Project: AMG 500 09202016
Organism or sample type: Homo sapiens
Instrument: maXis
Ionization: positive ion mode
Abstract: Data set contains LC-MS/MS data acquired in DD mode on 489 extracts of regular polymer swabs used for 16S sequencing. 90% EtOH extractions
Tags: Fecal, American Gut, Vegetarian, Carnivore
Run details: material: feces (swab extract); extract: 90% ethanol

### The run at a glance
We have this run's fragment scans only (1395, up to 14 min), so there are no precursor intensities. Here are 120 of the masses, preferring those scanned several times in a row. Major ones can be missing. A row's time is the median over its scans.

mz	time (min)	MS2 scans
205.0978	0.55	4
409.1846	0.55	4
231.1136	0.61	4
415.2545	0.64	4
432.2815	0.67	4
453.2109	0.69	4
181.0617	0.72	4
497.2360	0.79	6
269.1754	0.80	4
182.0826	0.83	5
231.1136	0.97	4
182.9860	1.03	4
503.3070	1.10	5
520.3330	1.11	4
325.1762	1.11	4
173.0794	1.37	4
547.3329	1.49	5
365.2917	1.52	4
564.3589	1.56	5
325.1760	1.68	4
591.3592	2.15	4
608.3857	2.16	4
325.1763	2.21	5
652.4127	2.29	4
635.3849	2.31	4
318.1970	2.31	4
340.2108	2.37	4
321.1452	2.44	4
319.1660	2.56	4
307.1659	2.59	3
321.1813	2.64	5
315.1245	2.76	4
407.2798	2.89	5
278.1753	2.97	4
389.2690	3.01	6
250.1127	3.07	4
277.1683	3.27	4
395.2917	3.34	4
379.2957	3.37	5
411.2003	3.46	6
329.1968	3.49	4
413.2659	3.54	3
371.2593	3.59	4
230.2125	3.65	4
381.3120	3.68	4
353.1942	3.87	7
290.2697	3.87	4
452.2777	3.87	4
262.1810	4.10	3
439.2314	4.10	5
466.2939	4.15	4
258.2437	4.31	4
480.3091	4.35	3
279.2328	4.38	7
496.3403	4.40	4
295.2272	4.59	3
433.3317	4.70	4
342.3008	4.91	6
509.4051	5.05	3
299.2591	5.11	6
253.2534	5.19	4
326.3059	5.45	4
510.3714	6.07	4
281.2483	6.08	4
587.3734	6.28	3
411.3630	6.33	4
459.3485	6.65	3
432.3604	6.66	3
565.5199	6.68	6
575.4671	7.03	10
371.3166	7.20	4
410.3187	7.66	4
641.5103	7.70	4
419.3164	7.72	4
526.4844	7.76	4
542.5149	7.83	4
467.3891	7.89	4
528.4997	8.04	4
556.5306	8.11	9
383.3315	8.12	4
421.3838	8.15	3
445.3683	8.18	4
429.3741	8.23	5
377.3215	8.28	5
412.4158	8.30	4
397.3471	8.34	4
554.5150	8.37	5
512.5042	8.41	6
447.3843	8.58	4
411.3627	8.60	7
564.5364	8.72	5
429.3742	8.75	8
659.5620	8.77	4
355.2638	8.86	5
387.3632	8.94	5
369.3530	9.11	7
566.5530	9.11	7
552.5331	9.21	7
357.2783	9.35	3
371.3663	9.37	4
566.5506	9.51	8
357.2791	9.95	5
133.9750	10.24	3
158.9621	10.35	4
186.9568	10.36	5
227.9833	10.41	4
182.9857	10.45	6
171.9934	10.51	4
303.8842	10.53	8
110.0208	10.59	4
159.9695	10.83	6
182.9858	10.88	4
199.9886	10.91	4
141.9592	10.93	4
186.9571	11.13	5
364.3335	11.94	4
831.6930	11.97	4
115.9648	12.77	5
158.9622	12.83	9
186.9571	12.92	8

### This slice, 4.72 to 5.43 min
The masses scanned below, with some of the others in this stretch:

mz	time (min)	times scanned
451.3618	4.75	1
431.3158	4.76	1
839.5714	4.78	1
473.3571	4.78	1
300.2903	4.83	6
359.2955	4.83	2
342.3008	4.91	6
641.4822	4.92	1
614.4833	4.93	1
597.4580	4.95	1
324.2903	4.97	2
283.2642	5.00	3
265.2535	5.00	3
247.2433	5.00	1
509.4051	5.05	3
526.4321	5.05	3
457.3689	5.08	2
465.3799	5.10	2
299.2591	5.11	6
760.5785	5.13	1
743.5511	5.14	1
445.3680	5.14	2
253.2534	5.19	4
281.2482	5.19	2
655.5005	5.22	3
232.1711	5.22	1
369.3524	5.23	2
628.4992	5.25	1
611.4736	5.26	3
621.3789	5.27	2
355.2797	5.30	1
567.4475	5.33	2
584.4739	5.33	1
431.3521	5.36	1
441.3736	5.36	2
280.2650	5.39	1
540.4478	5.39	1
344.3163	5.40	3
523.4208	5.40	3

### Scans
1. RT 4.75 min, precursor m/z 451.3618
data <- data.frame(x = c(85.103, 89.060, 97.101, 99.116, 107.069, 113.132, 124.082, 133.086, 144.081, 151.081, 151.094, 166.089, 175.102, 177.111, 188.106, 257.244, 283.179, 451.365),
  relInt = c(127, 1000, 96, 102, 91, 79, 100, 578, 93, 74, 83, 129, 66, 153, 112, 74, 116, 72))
Tentative composition C24H51O7+. This scan alone may not settle the call.
Fragment ions: 451.365 = precursor; 113.132 = C8H17+; 97.101 = C7H13+
Candidates for C24H50O7 [M+H]+, with the chance of each: Hexaethylene glycol monododecyl ether, CCCCCCCCCCCCOCCOCCOCCOCCOCCOCCO 0.24; CCCCCCCCCCCCC(O)COCCOCCOCCOCCOCCO 0.03; none of these 0.73

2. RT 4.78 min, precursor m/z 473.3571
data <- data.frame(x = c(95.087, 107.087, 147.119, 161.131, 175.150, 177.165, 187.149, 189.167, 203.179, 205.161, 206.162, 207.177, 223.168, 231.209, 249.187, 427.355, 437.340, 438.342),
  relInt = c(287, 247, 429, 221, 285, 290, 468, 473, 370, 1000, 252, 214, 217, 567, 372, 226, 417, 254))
Unknown.

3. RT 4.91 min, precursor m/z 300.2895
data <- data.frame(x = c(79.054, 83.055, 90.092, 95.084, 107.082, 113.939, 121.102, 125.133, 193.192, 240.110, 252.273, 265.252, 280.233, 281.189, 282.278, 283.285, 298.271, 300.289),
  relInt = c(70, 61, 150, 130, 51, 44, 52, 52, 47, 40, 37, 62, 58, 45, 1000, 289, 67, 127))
C18H38NO2+; most likely C18H37NO2 as [M+H]+. No structure assigned.

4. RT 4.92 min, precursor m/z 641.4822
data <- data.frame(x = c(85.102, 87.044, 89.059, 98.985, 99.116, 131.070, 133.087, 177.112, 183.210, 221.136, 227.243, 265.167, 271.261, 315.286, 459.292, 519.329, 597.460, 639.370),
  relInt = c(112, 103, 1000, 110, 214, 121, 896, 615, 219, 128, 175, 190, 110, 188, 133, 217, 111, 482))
Tentative composition C33H69O11+. This scan alone may not settle the call.
Fragment ions: 597.460 = C31H65O10+ (C2H4O lost); 177.112 = C8H17O4+; 133.087 = C6H13O3+; 131.070 = C6H11O3+; 99.116 = C7H15+; 89.059 = C4H9O2+; 87.044 = C4H7O2+; 85.102 = C6H13+
Candidates for C33H68O11 [M+H]+, with the chance of each: C13-Alcohol-10-ethoxylate, CCCCCCCCCCCCCOCCOCCOCCOCCOCCOCCOCCOCCOCCOCCO 0.10; none of these 0.90

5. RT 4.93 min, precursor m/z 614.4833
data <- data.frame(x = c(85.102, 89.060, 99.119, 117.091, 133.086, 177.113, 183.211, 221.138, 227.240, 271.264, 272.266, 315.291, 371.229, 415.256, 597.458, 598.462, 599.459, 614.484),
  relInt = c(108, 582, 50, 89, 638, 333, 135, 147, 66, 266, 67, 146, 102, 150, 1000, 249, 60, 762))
Tentatively CCCCCCCCCCCCCOCCOCCOCCOCCOCCOCCOCCOCCOCCO or a related isomer (C31H64O10, [M+NH4]+). Class: Organooxygen compounds.
Fragment ions: 614.484 = precursor; 597.458 = C31H65O10+ (NH3 lost); 415.256 = C18H39O10+; 371.229 = C16H35O9+; 315.291 = C19H39O3+; 271.264 = C17H35O2+; 183.211 = C13H27+; 177.113 = C8H17O4+; 133.086 = C6H13O3+; 117.091 = C6H13O2+; 89.060 = C4H9O2+; 85.102 = C6H13+
Candidates for C31H64O10 [M+NH4]+, with the chance of each: CCCCCCCCCCCCCOCCOCCOCCOCCOCCOCCOCCOCCOCCO 0.37; CC(C)CCCCCCCCCCOCCOCCOCCOCCOCCOCCOCCOCCOCCO 0.06; CCCCCCCCCCC(C)COCCOCCOCCOCCOCCOCCOCCOCCOCCO 0.04; none of these 0.53

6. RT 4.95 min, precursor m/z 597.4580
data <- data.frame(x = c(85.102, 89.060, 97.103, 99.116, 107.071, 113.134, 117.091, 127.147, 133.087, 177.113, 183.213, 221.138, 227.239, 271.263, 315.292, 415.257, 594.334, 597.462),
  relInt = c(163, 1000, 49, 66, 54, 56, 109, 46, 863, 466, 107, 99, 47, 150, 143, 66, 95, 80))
Elutes with scan 5, and together they fit one molecule, C31H64O10, as [M+NH4]+ there and [M+H]+ here. That would make the ion C31H65O10+.
Fragment ions: 597.462 = precursor; 271.263 = C17H35O2+; 221.138 = C10H21O5+; 177.113 = C8H17O4+; 133.087 = C6H13O3+; 117.091 = C6H13O2+; 107.071 = C4H11O3+; 99.116 = C7H15+; 89.060 = C4H9O2+; 85.102 = C6H13+
Candidates for C31H64O10 [M+H]+, with the chance of each: CCCCCCCCCCCCCOCCOCCOCCOCCOCCOCCOCCOCCOCCO 0.35; CCCCCCCCCCC(C)COCCOCCOCCOCCOCCOCCOCCOCCOCCO 0.04; CC(C)CCCCCCCCCCOCCOCCOCCOCCOCCOCCOCCOCCOCCO 0.04; CCCCCCCC(CCCCC)OCCOCCOCCOCCOCCOCCOCCOCCOCCO 0.03; none of these 0.54

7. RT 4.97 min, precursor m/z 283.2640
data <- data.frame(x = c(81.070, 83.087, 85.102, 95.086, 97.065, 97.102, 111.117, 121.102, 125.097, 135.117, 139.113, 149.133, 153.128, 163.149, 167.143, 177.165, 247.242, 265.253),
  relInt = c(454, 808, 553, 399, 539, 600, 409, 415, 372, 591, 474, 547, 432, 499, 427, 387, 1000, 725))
Ion formula C18H35O2+; adduct and structure open.
Fragment ions: 265.253 = C18H33O+ (H2O lost); 247.242 = C18H31+ (2 H2O lost); 167.143 = C11H19O+; 153.128 = C10H17O+; 149.133 = C11H17+; 139.113 = C9H15O+; 135.117 = C10H15+; 125.097 = C8H13O+; 121.102 = C9H13+; 111.117 = C8H15+; 97.102 = C7H13+; 97.065 = C6H9O+; 95.086 = C7H11+; 85.102 = C6H13+; 83.087 = C6H11+; 81.070 = C6H9+

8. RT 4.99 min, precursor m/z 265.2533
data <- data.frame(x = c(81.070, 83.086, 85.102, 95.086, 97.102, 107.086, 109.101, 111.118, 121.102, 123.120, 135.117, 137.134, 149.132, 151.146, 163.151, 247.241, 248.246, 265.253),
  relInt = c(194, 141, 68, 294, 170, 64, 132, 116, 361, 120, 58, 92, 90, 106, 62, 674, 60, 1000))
Ion formula C18H33O+; adduct and structure open. Class: Fatty Acyls.
Fragment ions: 265.253 = precursor; 149.132 = C11H17+; 137.134 = C10H17+; 135.117 = C10H15+; 121.102 = C9H13+; 111.118 = C8H15+; 109.101 = C8H13+; 107.086 = C8H11+; 97.102 = C7H13+; 95.086 = C7H11+; 85.102 = C6H13+; 83.086 = C6H11+; 81.070 = C6H9+

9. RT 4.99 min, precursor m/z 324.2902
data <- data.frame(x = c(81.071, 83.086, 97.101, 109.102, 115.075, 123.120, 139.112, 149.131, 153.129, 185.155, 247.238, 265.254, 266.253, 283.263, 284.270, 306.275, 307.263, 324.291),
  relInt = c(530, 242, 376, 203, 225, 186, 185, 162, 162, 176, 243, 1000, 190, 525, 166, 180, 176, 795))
Tentative composition C20H38NO2+.
Fragment ions: 324.291 = precursor; 307.263 = C20H35O2+ (NH3 lost); 265.254 = C18H33O+ (C2H5NO lost); 185.155 = C11H21O2+; 153.129 = C10H17O+; 139.112 = C9H15O+; 115.075 = C6H11O2+; 109.102 = C8H13+; 97.101 = C7H13+; 83.086 = C6H11+; 81.071 = C6H9+

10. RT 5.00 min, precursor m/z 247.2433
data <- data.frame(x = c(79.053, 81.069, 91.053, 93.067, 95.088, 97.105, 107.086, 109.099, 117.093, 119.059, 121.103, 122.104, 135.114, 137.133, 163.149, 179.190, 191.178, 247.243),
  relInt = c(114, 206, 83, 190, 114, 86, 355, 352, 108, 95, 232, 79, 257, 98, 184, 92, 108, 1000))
Tentative composition C18H31+. This ion alone may not settle the call.

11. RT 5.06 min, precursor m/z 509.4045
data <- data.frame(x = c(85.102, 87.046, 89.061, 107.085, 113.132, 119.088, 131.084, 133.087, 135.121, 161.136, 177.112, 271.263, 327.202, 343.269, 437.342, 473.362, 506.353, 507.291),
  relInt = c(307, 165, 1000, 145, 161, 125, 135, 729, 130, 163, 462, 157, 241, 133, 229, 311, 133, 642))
Tentative composition C27H57O8+. This scan alone may not settle the call.

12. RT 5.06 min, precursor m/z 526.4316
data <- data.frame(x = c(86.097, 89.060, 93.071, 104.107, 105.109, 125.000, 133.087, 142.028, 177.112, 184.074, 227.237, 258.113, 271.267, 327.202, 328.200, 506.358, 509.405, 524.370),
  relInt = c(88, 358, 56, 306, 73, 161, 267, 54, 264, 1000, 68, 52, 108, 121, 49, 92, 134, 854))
Losses from the precursor: NH3 to 509.405. Low-mass fragments fit 133.087 C6H13O3+, 104.107 C5H14NO+, 89.060 C4H9O2+, 86.097 C5H12N+.

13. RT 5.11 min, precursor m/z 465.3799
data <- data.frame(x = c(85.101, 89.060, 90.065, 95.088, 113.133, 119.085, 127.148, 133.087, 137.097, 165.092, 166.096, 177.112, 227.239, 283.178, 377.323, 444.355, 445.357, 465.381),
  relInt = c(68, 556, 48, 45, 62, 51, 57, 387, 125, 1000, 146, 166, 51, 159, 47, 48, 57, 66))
C25H53O7+; most likely C25H52O7 as [M+H]+. No structure assigned. Class: Organooxygen compounds. This scan alone may not settle the call.
Fragment ions: 465.381 = precursor; 165.092 = C10H13O2+; 137.097 = C9H13O+; 127.148 = C9H19+; 113.133 = C8H17+; 85.101 = C6H13+

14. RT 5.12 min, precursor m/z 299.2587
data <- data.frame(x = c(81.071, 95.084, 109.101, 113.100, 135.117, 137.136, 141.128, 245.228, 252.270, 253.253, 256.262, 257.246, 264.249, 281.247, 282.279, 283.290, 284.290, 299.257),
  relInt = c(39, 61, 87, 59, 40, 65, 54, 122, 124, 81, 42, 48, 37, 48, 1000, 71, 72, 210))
Ion formula C18H35O3+; adduct and structure open. This scan alone may not settle the call. Much of the strong signal is not assigned to this ion.

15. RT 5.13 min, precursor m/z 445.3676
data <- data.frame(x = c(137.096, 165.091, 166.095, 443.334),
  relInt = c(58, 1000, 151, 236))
C29H49O3+; most likely C29H48O3 as [M+H]+. No structure assigned. Class: Prenol lipids.
Fragment ions: 165.091 = C10H13O2+; 137.096 = C9H13O+
Candidates for C29H48O3 [M+H]+, with the chance of each: Cc1c(C)c2c(c(C)c1O)CCC(C)(CCCC(C)CCCC(C)CCCC(C)C=O)O2 (in silico) 0.08; Cc1c(C)c2c(c(C)c1O)CC(=O)C(C)(CCCC(C)CCCC(C)CCCC(C)C)O2 0.04; Cc1c(C)c2c(c(C)c1O)CCC(C)(CCCC(C)CCCC(C)CCCC1(C)CO1)O2 (in silico) 0.04; none of these 0.84

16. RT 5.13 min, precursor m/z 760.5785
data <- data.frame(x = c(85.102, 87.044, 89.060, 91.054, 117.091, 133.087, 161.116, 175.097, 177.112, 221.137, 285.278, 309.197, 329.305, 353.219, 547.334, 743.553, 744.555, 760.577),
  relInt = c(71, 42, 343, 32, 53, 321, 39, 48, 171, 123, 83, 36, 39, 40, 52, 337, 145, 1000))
Tentatively CCCCCCCCCCCCCCOCCOCCOCCOCCOCCOCCOCCOCCOCCOCCOCCOCCO or a related isomer (C38H78O13, [M+NH4]+). Class: Organooxygen compounds.
Fragment ions: 760.577 = precursor; 743.553 = C38H79O13+ (NH3 lost); 547.334 = C24H51O13+; 353.219 = C16H33O8+; 329.305 = C20H41O3+; 177.112 = C8H17O4+; 175.097 = C8H15O4+; 133.087 = C6H13O3+; 117.091 = C6H13O2+; 91.054 = C7H7+; 89.060 = C4H9O2+; 87.044 = C4H7O2+; 85.102 = C6H13+
Candidates for C38H78O13 [M+NH4]+, with the chance of each: CCCCCCCCCCCCCCOCCOCCOCCOCCOCCOCCOCCOCCOCCOCCOCCOCCO 0.22; none of these 0.78

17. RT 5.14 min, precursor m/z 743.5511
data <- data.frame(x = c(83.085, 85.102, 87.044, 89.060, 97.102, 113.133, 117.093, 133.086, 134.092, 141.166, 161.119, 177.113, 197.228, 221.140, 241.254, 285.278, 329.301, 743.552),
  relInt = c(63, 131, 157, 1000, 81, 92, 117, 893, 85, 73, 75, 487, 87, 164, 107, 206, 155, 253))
Comes out with scan 16, and together they fit one molecule, C38H78O13, as [M+NH4]+ there and [M+H]+ here. Tentatively CCCCCCCCCCCCCCOCCOCCOCCOCCOCCOCCOCCOCCOCCOCCOCCOCCO or a related isomer (C38H78O13, [M+H]+). Class: Organooxygen compounds.
Fragment ions: 743.552 = precursor; 241.254 = C16H33O+; 177.113 = C8H17O4+; 133.086 = C6H13O3+; 113.133 = C8H17+; 97.102 = C7H13+; 89.060 = C4H9O2+; 87.044 = C4H7O2+; 83.085 = C6H11+
Candidates for C38H78O13 [M+H]+, with the chance of each: CCCCCCCCCCCCCCOCCOCCOCCOCCOCCOCCOCCOCCOCCOCCOCCOCCO 0.27; none of these 0.73

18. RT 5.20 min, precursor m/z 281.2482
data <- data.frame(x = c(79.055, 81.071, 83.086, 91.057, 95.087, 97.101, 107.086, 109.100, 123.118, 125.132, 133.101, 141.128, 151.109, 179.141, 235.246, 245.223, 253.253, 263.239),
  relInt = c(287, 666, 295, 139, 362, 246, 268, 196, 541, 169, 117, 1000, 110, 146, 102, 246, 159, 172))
Ion formula C18H33O2+; adduct and structure open.
Fragment ions: 263.239 = C18H31O+ (H2O lost); 253.253 = C17H33O+ (CO lost); 141.128 = C9H17O+; 133.101 = C10H13+; 123.118 = C9H15+; 107.086 = C8H11+; 97.101 = C7H13+; 83.086 = C6H11+; 81.071 = C6H9+; 79.055 = C6H7+

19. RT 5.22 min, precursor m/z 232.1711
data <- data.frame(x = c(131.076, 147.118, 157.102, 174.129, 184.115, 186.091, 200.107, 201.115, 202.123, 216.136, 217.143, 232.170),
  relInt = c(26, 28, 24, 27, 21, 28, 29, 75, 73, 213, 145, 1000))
Ion formula C15H22NO+; adduct and structure open. This scan alone may not settle the call.

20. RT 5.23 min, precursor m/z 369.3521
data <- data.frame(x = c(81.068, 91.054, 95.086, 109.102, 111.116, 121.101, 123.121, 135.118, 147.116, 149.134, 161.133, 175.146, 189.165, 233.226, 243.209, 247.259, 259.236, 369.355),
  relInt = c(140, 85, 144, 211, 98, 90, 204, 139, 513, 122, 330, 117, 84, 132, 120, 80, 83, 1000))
Ion formula C27H45+; adduct and structure open.

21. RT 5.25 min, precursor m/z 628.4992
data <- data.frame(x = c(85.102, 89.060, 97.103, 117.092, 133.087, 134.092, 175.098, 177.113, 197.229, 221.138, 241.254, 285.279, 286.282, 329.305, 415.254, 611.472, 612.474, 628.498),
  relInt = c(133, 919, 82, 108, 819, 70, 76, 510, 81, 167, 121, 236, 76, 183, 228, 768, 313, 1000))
Tentatively CCCCCCCCCCCCCCOCCOCCOCCOCCOCCOCCOCCOCCOCCO or a related isomer (C32H66O10, [M+NH4]+). Class: Organooxygen compounds.
Fragment ions: 628.498 = precursor; 611.472 = C32H67O10+ (NH3 lost); 415.254 = C18H39O10+; 329.305 = C20H41O3+; 285.279 = C18H37O2+; 241.254 = C16H33O+; 177.113 = C8H17O4+; 175.098 = C8H15O4+; 133.087 = C6H13O3+; 117.092 = C6H13O2+; 89.060 = C4H9O2+; 85.102 = C6H13+
Candidates for C32H66O10 [M+NH4]+, with the chance of each: CCCCCCCCCCCCCCOCCOCCOCCOCCOCCOCCOCCOCCOCCO 0.45; none of these 0.55

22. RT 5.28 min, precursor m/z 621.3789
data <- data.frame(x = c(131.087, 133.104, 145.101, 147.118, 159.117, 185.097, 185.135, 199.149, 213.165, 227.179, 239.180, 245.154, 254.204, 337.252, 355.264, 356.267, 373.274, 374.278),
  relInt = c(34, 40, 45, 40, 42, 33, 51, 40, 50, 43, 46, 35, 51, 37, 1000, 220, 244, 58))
Tentative composition C38H53O7+.
Fragment ions: 373.274 = C24H37O3+; 355.264 = C24H35O2+; 239.180 = C18H23+; 213.165 = C16H21+; 199.149 = C15H19+; 159.117 = C12H15+; 147.118 = C11H15+; 145.101 = C11H13+
Candidates for C38H52O7 [M+H]+, with the chance of each: COc1ccc2cc(C(C)C(=O)OC3CCC4(C)C(C3)CC(O)C3C4CC(O)C4(C)C(C(C)CCC(=O)O)CCC34)ccc2c1 (in silico) 0.13; none of these 0.87

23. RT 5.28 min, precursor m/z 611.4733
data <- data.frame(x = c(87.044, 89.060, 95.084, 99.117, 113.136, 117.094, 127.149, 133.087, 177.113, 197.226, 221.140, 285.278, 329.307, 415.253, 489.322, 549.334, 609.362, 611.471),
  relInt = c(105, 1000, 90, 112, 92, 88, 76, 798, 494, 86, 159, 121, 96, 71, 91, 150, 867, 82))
Appears at about the same time as scan 21, and the two masses fit one molecule, C32H66O10, as [M+NH4]+ there and [M+H]+ here. Tentatively CCCCCCCCCCCCCCOCCOCCOCCOCCOCCOCCOCCOCCOCCO or a related isomer (C32H66O10, [M+H]+). Class: Organooxygen compounds.
Fragment ions: 611.471 = precursor; 329.307 = C20H41O3+; 221.140 = C10H21O5+; 197.226 = C14H29+; 177.113 = C8H17O4+; 133.087 = C6H13O3+; 127.149 = C9H19+; 99.117 = C7H15+; 89.060 = C4H9O2+; 87.044 = C4H7O2+
Candidates for C32H66O10 [M+H]+, with the chance of each: CCCCCCCCCCCCCCOCCOCCOCCOCCOCCOCCOCCOCCOCCO 0.40; none of these 0.60

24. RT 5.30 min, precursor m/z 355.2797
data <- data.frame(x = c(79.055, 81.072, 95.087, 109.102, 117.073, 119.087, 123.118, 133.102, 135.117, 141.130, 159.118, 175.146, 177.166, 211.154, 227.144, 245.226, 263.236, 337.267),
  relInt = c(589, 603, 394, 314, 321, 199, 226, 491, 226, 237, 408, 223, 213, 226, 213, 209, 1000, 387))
Low-mass fragments fit 135.117 C10H15+, 133.102 C10H13+, 109.102 C8H13+, 79.055 C6H7+.

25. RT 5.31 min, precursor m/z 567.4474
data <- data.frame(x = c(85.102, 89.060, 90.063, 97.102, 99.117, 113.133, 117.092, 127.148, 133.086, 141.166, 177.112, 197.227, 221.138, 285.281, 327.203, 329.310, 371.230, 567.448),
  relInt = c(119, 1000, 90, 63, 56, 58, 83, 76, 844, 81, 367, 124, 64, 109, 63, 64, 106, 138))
C30H63O9+; most likely C30H62O9 as [M+H]+. No structure assigned. Class: Organooxygen compounds.
Fragment ions: 567.448 = precursor; 371.230 = C16H35O9+; 327.203 = C14H31O8+; 285.281 = C18H37O2+; 221.138 = C10H21O5+; 197.227 = C14H29+; 177.112 = C8H17O4+; 133.086 = C6H13O3+; 127.148 = C9H19+; 117.092 = C6H13O2+; 113.133 = C8H17+; 99.117 = C7H15+; 97.102 = C7H13+; 89.060 = C4H9O2+; 85.102 = C6H13+
Candidates for C30H62O9 [M+H]+, with the chance of each: CCCCCCCCCCCCCCOCCOCCOCCOCCOCCOCCOCCOCCO 0.49; none of these 0.51

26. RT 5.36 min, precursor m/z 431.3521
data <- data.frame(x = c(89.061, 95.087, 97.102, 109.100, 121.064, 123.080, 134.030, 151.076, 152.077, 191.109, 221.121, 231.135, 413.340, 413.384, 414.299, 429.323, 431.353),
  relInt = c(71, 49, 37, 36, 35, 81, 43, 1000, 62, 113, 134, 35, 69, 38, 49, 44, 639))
Tentative composition C28H47O3+. This scan alone may not settle the call.
Fragment ions: 431.353 = precursor; 151.076 = C9H11O2+; 95.087 = C7H11+

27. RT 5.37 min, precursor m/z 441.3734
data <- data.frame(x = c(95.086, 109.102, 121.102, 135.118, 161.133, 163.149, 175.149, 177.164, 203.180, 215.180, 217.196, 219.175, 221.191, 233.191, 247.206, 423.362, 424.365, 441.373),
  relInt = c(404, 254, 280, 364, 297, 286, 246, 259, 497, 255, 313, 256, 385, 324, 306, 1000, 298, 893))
Ion formula C30H49O2+; adduct and structure open. Class: Prenol lipids.
Fragment ions: 441.373 = precursor; 423.362 = C30H47O+ (H2O lost); 247.206 = C17H27O+; 233.191 = C16H25O+; 221.191 = C15H25O+; 219.175 = C15H23O+; 217.196 = C16H25+; 215.180 = C16H23+; 203.180 = C15H23+; 177.164 = C13H21+; 175.149 = C13H19+; 163.149 = C12H19+; 161.133 = C12H17+; 135.118 = C10H15+; 121.102 = C9H13+; 109.102 = C8H13+; 95.086 = C7H11+

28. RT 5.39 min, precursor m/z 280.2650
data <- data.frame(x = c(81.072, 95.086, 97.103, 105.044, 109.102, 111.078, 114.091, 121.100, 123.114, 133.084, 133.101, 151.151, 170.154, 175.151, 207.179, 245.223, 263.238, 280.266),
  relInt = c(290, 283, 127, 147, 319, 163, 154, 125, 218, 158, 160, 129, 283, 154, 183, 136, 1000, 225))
A weak lead: FA 18:2 amide, C18H33NO, [M+H]+.
Fragment ions: 280.266 = precursor; 263.238 = C18H31O+ (NH3 lost); 170.154 = C10H20NO+; 133.101 = C10H13+; 114.091 = C6H12NO+; 109.102 = C8H13+; 95.086 = C7H11+

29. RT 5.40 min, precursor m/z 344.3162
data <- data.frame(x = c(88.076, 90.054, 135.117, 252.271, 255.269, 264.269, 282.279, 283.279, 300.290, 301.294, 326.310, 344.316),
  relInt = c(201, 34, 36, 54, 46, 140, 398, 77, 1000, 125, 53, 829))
C20H42NO3+; most likely C20H41NO3 as [M+H]+. No structure assigned.
Fragment ions: 344.316 = precursor; 300.290 = C18H38NO2+ (C2H4O lost); 282.279 = C18H36NO+ (C2H6O2 lost); 264.269 = C18H34N+; 255.269 = C17H35O+ (C3H7NO2 lost); 88.076 = C4H10NO+
Candidates for C20H41NO3 [M+H]+, with the chance of each: 4-(hydroxymethyl)-2-methyl-6-tetradecyl-1,3-oxazinan-5-ol, CCCCCCCCCCCCCCC1OC(C)NC(CO)C1O 0.10; none of these 0.90

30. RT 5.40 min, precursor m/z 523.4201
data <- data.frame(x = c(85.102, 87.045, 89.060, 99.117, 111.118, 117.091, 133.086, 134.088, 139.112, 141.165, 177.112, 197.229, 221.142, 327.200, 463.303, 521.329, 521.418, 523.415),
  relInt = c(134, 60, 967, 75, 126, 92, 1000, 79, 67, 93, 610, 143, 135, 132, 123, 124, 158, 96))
C28H59O8+; most likely C28H58O8 as [M+H]+. No structure assigned. Class: Organooxygen compounds.
Fragment ions: 141.165 = C10H21+; 139.112 = C9H15O+; 117.091 = C6H13O2+; 111.118 = C8H15+; 99.117 = C7H15+; 85.102 = C6H13+
Candidates for C28H58O8 [M+H]+, with the chance of each: CCCCCCCCCCCCCCOCCOCCOCCOCCOCCOCCOCCO 0.45; none of these 0.55

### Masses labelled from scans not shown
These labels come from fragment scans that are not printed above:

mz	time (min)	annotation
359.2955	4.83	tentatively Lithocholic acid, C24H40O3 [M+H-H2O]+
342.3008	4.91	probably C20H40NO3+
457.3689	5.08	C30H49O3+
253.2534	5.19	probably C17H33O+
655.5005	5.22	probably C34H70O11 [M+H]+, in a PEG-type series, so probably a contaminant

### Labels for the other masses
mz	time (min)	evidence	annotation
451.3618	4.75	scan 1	tentatively C24H51O7+
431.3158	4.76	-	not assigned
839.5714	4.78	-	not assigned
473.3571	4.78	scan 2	not assigned
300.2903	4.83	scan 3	probably C18H37NO2 [M+H]+
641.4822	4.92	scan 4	tentatively C33H69O11+
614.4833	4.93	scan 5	tentatively CCCCCCCCCCCCCOCCOCCOCCOCCOCCOCCOCCOCCOCCO or an isomer, C31H64O10 [M+NH4]+, usually a lab contaminant
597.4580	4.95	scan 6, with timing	probably [M+H]+ of the molecule that gives 614.4833 (tentatively CCCCCCCCCCCCCOCCOCCOCCOCCOCCOCCOCCOCCOCCO or an isomer), usually a lab contaminant
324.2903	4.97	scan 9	tentatively C20H38NO2+
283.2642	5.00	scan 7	C18H35O2+
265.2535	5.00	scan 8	C18H33O+
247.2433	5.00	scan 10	tentatively C18H31+
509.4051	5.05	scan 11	tentatively C27H57O8+
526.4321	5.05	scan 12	not assigned
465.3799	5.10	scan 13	probably C25H52O7 [M+H]+
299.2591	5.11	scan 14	probably C18H35O3+ (the spectrum may be mixed)
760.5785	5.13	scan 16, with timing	probably [M+NH4]+ of the molecule that gives 743.5511 (C38H78O13), usually a lab contaminant
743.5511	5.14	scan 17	tentatively CCCCCCCCCCCCCCOCCOCCOCCOCCOCCOCCOCCOCCOCCOCCOCCOCCO or an isomer, C38H78O13 [M+H]+, usually a lab contaminant
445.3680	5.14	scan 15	probably C29H48O3 [M+H]+
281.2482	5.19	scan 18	C18H33O2+
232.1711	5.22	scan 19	probably C15H22NO+
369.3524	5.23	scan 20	probably C27H45+
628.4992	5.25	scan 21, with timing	probably [M+NH4]+ of the molecule that gives 611.4736 (tentatively CCCCCCCCCCCCCCOCCOCCOCCOCCOCCOCCOCCOCCOCCO or an isomer), usually a lab contaminant
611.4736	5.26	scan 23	tentatively CCCCCCCCCCCCCCOCCOCCOCCOCCOCCOCCOCCOCCOCCO or an isomer, C32H66O10 [M+H]+, usually a lab contaminant
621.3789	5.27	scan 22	tentatively C38H53O7+
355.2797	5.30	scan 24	not assigned
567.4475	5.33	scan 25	probably C30H62O9 [M+H]+, in a PEG-type series, so probably a contaminant
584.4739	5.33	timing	probably [M+NH4]+ of the molecule that gives 567.4475 (C30H62O9), in a PEG-type series, so probably a contaminant
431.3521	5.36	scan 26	tentatively C28H47O3+
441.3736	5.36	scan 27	C30H49O2+
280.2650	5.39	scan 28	tentatively FA 18:2 amide, C18H33NO [M+H]+
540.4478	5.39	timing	probably [M+NH4]+ of the molecule that gives 523.4208 (C28H58O8), in a PEG-type series, so probably a contaminant
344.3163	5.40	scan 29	probably C20H41NO3 [M+H]+
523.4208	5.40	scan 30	probably C28H58O8 [M+H]+, in a PEG-type series, so probably a contaminant

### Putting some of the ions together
- At 4.93 min, 2 masses probably come from one molecule, tentatively CCCCCCCCCCCCCOCCOCCOCCOCCOCCOCCOCCOCCOCCO or an isomer (C31H64O10), usually a lab contaminant: 614.4833 [M+NH4]+ and 597.4580 [M+H]+.
- At 5.14 min, 2 masses probably come from one molecule, tentatively CCCCCCCCCCCCCCOCCOCCOCCOCCOCCOCCOCCOCCOCCOCCOCCOCCO or an isomer (C38H78O13), usually a lab contaminant: 743.5511 [M+H]+ and 760.5785 [M+NH4]+.
- At 5.26 min, 2 masses probably come from one molecule, tentatively CCCCCCCCCCCCCCOCCOCCOCCOCCOCCOCCOCCOCCOCCO or an isomer (C32H66O10), usually a lab contaminant: 611.4736 [M+H]+ and 628.4992 [M+NH4]+.
- At 5.33 min, 2 masses probably come from one molecule, C30H62O9, in a PEG-type series, so probably a contaminant: 567.4475 [M+H]+ and 584.4739 [M+NH4]+.
- At 5.40 min, 2 masses probably come from one molecule, C28H58O8, in a PEG-type series, so probably a contaminant: 523.4208 [M+H]+ and 540.4478 [M+NH4]+.